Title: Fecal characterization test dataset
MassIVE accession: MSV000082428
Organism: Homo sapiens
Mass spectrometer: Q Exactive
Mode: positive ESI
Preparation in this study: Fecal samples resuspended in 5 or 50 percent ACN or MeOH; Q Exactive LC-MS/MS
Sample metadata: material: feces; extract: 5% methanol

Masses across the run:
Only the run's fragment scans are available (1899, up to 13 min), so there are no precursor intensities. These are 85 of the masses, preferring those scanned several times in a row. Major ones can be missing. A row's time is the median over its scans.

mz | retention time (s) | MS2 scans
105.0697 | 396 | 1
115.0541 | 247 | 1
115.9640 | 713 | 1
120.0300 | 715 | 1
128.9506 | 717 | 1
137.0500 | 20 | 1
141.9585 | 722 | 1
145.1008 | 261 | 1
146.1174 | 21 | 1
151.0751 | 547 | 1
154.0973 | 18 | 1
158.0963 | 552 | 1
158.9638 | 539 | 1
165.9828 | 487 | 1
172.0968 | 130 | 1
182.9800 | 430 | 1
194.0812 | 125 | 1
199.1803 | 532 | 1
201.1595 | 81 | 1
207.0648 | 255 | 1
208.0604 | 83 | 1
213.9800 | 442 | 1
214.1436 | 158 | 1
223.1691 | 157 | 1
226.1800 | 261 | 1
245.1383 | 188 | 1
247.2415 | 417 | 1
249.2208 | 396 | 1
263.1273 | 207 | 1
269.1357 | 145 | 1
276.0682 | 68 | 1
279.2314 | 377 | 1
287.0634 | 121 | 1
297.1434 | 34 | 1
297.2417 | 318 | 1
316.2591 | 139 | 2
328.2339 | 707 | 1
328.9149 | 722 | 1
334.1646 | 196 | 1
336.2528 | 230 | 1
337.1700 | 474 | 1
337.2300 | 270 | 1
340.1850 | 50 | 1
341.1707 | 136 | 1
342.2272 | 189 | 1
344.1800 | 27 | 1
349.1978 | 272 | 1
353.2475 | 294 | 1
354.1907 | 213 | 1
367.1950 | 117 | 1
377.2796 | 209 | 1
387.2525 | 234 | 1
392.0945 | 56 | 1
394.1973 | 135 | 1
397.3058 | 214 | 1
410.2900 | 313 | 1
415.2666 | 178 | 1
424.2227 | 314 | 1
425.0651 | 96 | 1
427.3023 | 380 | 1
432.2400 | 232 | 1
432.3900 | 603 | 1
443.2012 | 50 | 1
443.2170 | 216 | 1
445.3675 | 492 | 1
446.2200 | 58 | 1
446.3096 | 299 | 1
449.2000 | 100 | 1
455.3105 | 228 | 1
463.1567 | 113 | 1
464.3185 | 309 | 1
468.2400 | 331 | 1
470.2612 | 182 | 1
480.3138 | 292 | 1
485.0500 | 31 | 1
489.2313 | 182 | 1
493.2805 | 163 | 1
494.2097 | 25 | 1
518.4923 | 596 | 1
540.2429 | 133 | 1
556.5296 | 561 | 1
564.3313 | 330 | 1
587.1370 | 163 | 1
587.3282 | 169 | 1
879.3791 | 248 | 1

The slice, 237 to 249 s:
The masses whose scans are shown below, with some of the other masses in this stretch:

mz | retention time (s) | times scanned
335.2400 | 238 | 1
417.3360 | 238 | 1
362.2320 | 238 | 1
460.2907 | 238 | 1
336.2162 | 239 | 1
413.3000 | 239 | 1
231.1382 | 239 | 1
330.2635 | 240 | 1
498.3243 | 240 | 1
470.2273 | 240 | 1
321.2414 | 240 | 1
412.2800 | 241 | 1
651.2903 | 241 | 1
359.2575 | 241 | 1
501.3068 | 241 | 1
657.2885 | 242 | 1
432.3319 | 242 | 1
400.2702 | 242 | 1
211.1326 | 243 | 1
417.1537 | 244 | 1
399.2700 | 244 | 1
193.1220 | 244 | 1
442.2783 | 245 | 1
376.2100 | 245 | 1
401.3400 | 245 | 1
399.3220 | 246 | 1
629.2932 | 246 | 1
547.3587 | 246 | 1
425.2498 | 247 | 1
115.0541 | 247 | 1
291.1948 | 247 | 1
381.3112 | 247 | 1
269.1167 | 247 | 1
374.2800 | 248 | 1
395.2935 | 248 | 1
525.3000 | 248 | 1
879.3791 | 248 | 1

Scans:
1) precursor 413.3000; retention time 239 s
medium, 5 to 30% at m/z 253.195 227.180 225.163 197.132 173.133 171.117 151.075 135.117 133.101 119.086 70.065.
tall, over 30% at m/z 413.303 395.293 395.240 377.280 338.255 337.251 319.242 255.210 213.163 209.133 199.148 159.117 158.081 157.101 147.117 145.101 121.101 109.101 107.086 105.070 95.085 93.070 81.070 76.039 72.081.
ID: Mass differences fit 2 H2O to 377.280. Fragments with one fitting formula: 173.133 C13H17+, 171.117 C13H15+, 159.117 C12H15+, 158.081 C7H12NO3+, 157.101 C12H13+, 147.117 C11H15+, 145.101 C11H13+, 135.117 C10H15+, 133.101 C10H13+, 121.101 C9H13+, 119.086 C9H11+, 109.101 C8H13+, 107.086 C8H11+, 105.070 C8H9+, 95.085 C7H11+, 93.070 C7H9+, 81.070 C6H9+, 76.039 C2H6NO2+, 72.081 C4H10N+, 70.065 C4H8N+. Often a marker: 70.065 (proline immonium); isomers are possible.

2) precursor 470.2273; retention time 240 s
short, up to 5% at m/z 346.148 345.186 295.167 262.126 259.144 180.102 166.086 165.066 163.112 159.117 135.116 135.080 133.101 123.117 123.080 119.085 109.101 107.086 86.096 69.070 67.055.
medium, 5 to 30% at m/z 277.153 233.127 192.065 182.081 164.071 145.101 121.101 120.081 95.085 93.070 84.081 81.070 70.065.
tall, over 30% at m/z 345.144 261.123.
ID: Best ion formula, uncertain: C25H32N3O6+. (p = 0.59).
Assigned peaks:
  345.144 C18H21N2O5+
  261.123 C14H17N2O3+
  233.127 C13H17N2O2+
  192.065 C10H10NO3+
  182.081 C9H12NO3+
  164.071 C9H10NO2+
  145.101 C11H13+
  121.101 C9H13+
  120.081 C8H10N+
  95.085 C7H11+
  93.070 C7H9+
  84.081 C5H10N+
  81.070 C6H9+
  70.065 C4H8N+

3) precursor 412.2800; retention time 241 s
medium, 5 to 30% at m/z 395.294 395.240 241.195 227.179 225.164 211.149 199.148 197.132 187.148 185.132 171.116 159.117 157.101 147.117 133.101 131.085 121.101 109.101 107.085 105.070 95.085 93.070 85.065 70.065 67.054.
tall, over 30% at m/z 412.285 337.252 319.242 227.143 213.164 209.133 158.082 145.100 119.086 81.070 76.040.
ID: Fragments with one fitting formula: 171.116 C13H15+, 159.117 C12H15+, 157.101 C12H13+, 147.117 C11H15+, 133.101 C10H13+, 131.085 C10H11+, 121.101 C9H13+, 119.086 C9H11+, 109.101 C8H13+, 107.085 C8H11+, 105.070 C8H9+, 95.085 C7H11+, 93.070 C7H9+, 85.065 C5H9O+, 81.070 C6H9+, 76.040 C2H6NO2+, 70.065 C4H8N+, 67.054 C5H7+.

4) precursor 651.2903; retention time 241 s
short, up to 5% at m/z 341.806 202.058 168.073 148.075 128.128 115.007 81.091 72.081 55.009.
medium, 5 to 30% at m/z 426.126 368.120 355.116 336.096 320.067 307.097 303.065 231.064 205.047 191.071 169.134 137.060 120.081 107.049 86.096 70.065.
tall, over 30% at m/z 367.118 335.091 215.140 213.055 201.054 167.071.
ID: Best ion formula, uncertain: C35H43N2O10+. (p = 0.76).
Assigned peaks:
  367.118 C21H19O6+
  355.116 C20H19O6+
  335.091 C20H15O5+
  307.097 C19H15O4+
  303.065 C19H11O4+
  231.064 C13H11O4+
  215.140 C10H19N2O3+
  213.055 C13H9O3+
  201.054 C12H9O3+
  191.071 C11H11O3+
  169.134 C9H17N2O+
  167.071 C9H11O3+
  148.075 C9H10NO+
  137.060 C8H9O2+
  120.081 C8H10N+
  107.049 C7H7O+
  86.096 C5H12N+
  70.065 C4H8N+

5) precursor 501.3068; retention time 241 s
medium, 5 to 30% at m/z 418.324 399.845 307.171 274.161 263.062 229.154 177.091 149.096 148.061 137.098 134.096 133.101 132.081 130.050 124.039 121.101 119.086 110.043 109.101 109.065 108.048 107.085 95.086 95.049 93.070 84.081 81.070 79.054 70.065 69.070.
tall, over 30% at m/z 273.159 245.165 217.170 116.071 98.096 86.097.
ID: Candidate ion formulas, none certain: C27H41N4O5+, score 0.15. Fragments with one fitting formula: 149.096 C10H13O+, 148.061 C5H10NO4+, 134.096 C9H12N+, 133.101 C10H13+, 132.081 C9H10N+, 130.050 C5H8NO3+, 121.101 C9H13+, 119.086 C9H11+, 116.071 C5H10NO2+, 109.101 C8H13+, 109.065 C7H9O+, 107.085 C8H11+, 98.096 C6H12N+, 95.086 C7H11+, 95.049 C6H7O+, 93.070 C7H9+, 86.097 C5H12N+, 84.081 C5H10N+, 81.070 C6H9+, 79.054 C6H7+, 70.065 C4H8N+, 69.070 C5H9+. Often a marker: 86.097 (leucine or isoleucine immonium); isomers are possible.

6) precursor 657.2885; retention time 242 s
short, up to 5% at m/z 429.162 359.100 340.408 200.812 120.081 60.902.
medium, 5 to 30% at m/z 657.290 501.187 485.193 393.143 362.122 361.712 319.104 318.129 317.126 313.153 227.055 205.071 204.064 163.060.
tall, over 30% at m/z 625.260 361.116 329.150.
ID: Likely formula C34H42N4O8 ([M+Na]+, ion C34H42N4NaO8+). (p = 0.85). Class: Tetrapyrroles and derivatives.
Assigned peaks:
  657.290 C34H42N4NaO8+ (precursor)
  501.187 C28H30NaO7+
  429.162 C20H26N2NaO7+
  393.143 C20H22N2NaO5+
  362.122 C18H20NO7+
  361.116 C19H18N2NaO4+
  359.100 C19H16N2NaO4+
  329.150 C18H21N2O4+
  317.126 C18H18N2NaO2+
  313.153 C16H22N2NaO3+
  227.055 C10H11O6+
  205.071 C8H13O6+
  163.060 C6H11O5+
  120.081 C8H10N+

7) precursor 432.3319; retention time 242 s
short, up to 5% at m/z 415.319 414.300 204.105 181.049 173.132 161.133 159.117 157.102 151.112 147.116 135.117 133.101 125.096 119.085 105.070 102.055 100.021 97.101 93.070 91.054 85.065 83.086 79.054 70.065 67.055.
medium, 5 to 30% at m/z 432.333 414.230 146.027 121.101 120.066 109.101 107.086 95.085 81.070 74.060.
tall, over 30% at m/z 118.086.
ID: Candidate ion formulas, none certain: C23H46NO6+, score 0.59. Assuming C23H46NO6+: peaks explained: 151.112 C10H15O+, 121.101 C9H13+, 120.066 C4H10NO3+, 118.086 C5H12NO2+, 109.101 C8H13+, 107.086 C8H11+, 102.055 C4H8NO2+, 95.085 C7H11+, 81.070 C6H9+, 79.054 C6H7+, 74.060 C3H8NO+, 70.065 C4H8N+, 67.055 C5H7+.

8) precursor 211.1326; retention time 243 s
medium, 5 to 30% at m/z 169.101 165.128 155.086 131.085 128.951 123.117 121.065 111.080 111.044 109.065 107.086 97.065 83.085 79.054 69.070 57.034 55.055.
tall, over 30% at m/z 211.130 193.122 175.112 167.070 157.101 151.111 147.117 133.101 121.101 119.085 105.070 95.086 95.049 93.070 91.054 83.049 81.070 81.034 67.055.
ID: Tentatively the lipid FA 12:2;O2 (C12H20O4, [M+H-H2O]+). (p = 0.56).
Assigned peaks:
  193.122 C12H17O2+ (loss of H2O)
  175.112 C12H15O+ (loss of 2 H2O)
  167.070 C9H11O3+ (loss of C3H8)
  165.128 C11H17O+ (loss of CH2O2)
  157.101 C12H13+ (loss of 3 H2O)
  151.111 C10H15O+ (loss of C2H4O2)
  147.117 C11H15+ (loss of CH2O2 + H2O)
  133.101 C10H13+ (loss of C2H6O3)
  131.085 C10H11+
  123.117 C9H15+ (loss of C3H4O3)
  121.101 C9H13+ (loss of C3H6O3)
  121.065 C8H9O+ (loss of C4H10O2)
  119.085 C9H11+ (loss of C3H8O3)
  111.080 C7H11O+
  111.044 C6H7O2+
  109.065 C7H9O+
  107.086 C8H11+
  105.070 C8H9+
  97.065 C6H9O+
  95.086 C7H11+
  95.049 C6H7O+
  93.070 C7H9+
  91.054 C7H7+
  83.085 C6H11+
  83.049 C5H7O+
  81.070 C6H9+
  81.034 C5H5O+
  79.054 C6H7+
  69.070 C5H9+
  67.055 C5H7+
  57.034 C3H5O+
  55.055 C4H7+

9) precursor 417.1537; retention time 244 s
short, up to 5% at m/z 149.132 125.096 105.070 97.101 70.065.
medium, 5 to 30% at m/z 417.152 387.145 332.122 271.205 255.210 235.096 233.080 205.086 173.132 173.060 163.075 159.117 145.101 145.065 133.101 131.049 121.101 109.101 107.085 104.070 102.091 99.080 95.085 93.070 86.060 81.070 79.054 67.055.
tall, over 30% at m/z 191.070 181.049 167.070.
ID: Best ion formula, uncertain: C22H25O8+. (p = 0.62).
Assigned peaks:
  417.152 C22H25O8+ (precursor)
  235.096 C13H15O4+
  233.080 C13H13O4+
  205.086 C12H13O3+
  191.070 C11H11O3+
  181.049 C9H9O4+
  173.132 C13H17+
  173.060 C11H9O2+
  167.070 C9H11O3+
  163.075 C10H11O2+
  159.117 C12H15+
  145.101 C11H13+
  145.065 C10H9O+
  133.101 C10H13+
  131.049 C9H7O+
  121.101 C9H13+
  109.101 C8H13+
  107.085 C8H11+
  99.080 C6H11O+
  95.085 C7H11+
  93.070 C7H9+
  81.070 C6H9+
  79.054 C6H7+
  67.055 C5H7+

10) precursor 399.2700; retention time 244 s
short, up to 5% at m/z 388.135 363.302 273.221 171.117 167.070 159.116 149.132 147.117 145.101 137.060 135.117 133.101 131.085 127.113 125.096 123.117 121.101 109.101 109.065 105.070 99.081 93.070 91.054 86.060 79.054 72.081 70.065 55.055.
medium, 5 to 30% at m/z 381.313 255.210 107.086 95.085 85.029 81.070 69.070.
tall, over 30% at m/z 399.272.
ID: Fragments with one fitting formula: 171.117 C13H15+, 149.132 C11H17+, 147.117 C11H15+, 145.101 C11H13+, 135.117 C10H15+, 133.101 C10H13+, 131.085 C10H11+, 125.096 C8H13O+, 123.117 C9H15+, 121.101 C9H13+, 109.101 C8H13+, 109.065 C7H9O+, 107.086 C8H11+, 105.070 C8H9+, 99.081 C6H11O+, 95.085 C7H11+, 93.070 C7H9+, 91.054 C7H7+, 86.060 C4H8NO+, 85.029 C4H5O2+, 81.070 C6H9+, 79.054 C6H7+, 72.081 C4H10N+, 70.065 C4H8N+, 69.070 C5H9+, 55.055 C4H7+. Often a marker: 91.054 (benzyl or tropylium), 70.065 (proline immonium); isomers are possible.

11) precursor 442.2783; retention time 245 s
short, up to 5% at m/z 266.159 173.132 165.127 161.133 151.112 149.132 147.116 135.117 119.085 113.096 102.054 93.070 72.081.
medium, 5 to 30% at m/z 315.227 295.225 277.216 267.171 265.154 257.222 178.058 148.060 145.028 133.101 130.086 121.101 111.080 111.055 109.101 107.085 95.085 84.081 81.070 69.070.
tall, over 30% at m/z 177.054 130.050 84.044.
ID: Best ion formula, uncertain: C23H40NO7+. (p = 0.56).
Assigned peaks:
  277.216 C18H29O2+
  177.054 C10H9O3+
  148.060 C5H10NO4+
  145.028 C9H5O2+
  133.101 C10H13+
  130.086 C6H12NO2+
  130.050 C5H8NO3+
  121.101 C9H13+
  111.080 C7H11O+
  109.101 C8H13+
  107.085 C8H11+
  95.085 C7H11+
  84.081 C5H10N+
  84.044 C4H6NO+
  81.070 C6H9+
  69.070 C5H9+

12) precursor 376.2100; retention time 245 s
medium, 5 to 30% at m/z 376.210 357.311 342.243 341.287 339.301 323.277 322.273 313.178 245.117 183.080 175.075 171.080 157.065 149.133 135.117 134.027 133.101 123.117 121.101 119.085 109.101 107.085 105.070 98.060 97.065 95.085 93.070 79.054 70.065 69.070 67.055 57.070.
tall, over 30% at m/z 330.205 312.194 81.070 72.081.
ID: Mass differences fit CH2O2 to 330.205, CH2O2 + H2O to 312.194. Fragments with one fitting formula: 135.117 C10H15+, 133.101 C10H13+, 123.117 C9H15+, 121.101 C9H13+, 119.085 C9H11+, 109.101 C8H13+, 107.085 C8H11+, 105.070 C8H9+, 98.060 C5H8NO+, 97.065 C6H9O+, 95.085 C7H11+, 93.070 C7H9+, 81.070 C6H9+, 79.054 C6H7+, 72.081 C4H10N+, 70.065 C4H8N+, 69.070 C5H9+, 67.055 C5H7+, 57.070 C4H9+.

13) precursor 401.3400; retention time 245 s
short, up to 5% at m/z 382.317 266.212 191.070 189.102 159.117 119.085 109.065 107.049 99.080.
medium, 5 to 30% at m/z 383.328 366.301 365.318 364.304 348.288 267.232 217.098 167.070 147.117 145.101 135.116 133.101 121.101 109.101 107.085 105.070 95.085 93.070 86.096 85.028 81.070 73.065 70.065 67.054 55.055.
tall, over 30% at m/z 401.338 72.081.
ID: Fragments with one fitting formula: 159.117 C12H15+, 147.117 C11H15+, 145.101 C11H13+, 135.116 C10H15+, 133.101 C10H13+, 121.101 C9H13+, 119.085 C9H11+, 109.101 C8H13+, 109.065 C7H9O+, 107.085 C8H11+, 105.070 C8H9+, 99.080 C6H11O+, 95.085 C7H11+, 93.070 C7H9+, 86.096 C5H12N+, 85.028 C4H5O2+, 81.070 C6H9+, 73.065 C4H9O+, 72.081 C4H10N+, 70.065 C4H8N+, 67.054 C5H7+, 55.055 C4H7+. Often a marker: 70.065 (proline immonium); isomers are possible.

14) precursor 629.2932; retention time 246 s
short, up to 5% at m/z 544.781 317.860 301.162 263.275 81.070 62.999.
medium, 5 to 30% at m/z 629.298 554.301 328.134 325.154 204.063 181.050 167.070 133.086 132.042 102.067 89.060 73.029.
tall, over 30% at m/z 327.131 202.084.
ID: Best ion formula, uncertain: C33H42N4NaO7+. (p = 0.80). Class: Tetrapyrroles and derivatives.
Assigned peaks:
  629.298 C33H42N4NaO7+ (precursor)
  327.131 C16H20N2NaO4+
  325.154 C19H21N2O3+
  204.063 C9H11NNaO3+
  202.084 C10H13NNaO2+
  167.070 C9H11O3+
  132.042 C6H7NNaO+
  81.070 C6H9+
  73.029 C3H5O2+

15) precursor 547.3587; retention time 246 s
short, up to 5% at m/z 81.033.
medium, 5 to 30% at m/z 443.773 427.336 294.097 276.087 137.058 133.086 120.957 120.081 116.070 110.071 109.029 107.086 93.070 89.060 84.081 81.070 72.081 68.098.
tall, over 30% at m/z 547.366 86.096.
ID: Fragments with one fitting formula: 133.086 C6H13O3+, 120.081 C8H10N+, 110.071 C5H8N3+, 109.029 C6H5O2+, 107.086 C8H11+, 93.070 C7H9+, 89.060 C4H9O2+, 86.096 C5H12N+, 84.081 C5H10N+, 81.070 C6H9+, 81.033 C5H5O+, 72.081 C4H10N+. Often a marker: 86.096 (leucine or isoleucine immonium); isomers are possible.

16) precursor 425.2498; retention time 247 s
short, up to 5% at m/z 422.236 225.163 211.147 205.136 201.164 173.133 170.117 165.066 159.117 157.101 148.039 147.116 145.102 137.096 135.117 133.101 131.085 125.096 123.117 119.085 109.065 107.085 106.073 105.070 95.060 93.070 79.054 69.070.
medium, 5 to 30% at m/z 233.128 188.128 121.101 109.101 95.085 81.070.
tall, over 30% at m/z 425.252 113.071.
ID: Candidate ion formulas, none certain: C19H33N6O5+, score 0.28. Fragments with one fitting formula: 170.117 C9H16NO2+, 159.117 C12H15+, 157.101 C12H13+, 147.116 C11H15+, 137.096 C9H13O+, 135.117 C10H15+, 133.101 C10H13+, 125.096 C8H13O+, 123.117 C9H15+, 121.101 C9H13+, 119.085 C9H11+, 113.071 C5H9N2O+, 109.101 C8H13+, 109.065 C7H9O+, 107.085 C8H11+, 105.070 C8H9+, 95.085 C7H11+, 95.060 C5H7N2+, 93.070 C7H9+, 81.070 C6H9+, 79.054 C6H7+, 69.070 C5H9+.

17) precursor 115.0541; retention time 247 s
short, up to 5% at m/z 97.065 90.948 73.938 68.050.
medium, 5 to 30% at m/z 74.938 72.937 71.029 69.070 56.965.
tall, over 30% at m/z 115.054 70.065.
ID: Unknown.

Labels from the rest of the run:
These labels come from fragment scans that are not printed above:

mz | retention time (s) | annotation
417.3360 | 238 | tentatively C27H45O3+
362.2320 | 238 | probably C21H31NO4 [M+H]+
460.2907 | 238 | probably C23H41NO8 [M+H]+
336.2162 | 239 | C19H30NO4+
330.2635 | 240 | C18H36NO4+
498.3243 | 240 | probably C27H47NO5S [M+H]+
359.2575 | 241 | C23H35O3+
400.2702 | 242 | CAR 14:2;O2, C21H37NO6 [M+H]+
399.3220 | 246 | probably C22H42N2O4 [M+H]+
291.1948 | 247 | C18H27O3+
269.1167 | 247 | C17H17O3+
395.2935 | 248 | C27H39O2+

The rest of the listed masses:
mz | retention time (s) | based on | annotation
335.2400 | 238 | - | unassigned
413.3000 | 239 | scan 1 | unassigned
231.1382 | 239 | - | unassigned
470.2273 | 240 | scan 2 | tentatively C25H32N3O6+
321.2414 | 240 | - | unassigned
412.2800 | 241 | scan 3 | unassigned
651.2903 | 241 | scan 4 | tentatively C35H43N2O10+
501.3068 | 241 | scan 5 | unassigned
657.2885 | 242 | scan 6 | probably C34H42N4O8 [M+Na]+
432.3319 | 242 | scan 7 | unassigned
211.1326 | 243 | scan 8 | tentatively FA 12:2;O2, C12H20O4 [M+H-H2O]+
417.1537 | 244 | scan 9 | tentatively C22H25O8+
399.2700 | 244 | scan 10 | unassigned
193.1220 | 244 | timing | probably [M+H-2H2O]+ of the molecule that gives 211.1326 (tentatively FA 12:2;O2)
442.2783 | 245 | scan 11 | tentatively C23H40NO7+
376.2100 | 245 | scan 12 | unassigned
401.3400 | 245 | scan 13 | unassigned
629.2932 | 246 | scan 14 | tentatively C33H42N4NaO7+
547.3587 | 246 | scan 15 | unassigned
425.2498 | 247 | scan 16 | unassigned
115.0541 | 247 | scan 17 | unassigned
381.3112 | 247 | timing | probably [M+H-H2O]+ of the molecule that gives 399.3220 (C22H42N2O4)
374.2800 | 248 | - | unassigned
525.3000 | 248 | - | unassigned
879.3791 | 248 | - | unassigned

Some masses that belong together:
- At 243 s, 2 masses probably come from one molecule, tentatively FA 12:2;O2 (C12H20O4): 211.1326 [M+H-H2O]+ and 193.1220 [M+H-2H2O]+.
- At 246 s, 2 masses probably come from one molecule, C22H42N2O4: 399.3220 [M+H]+ and 381.3112 [M+H-H2O]+.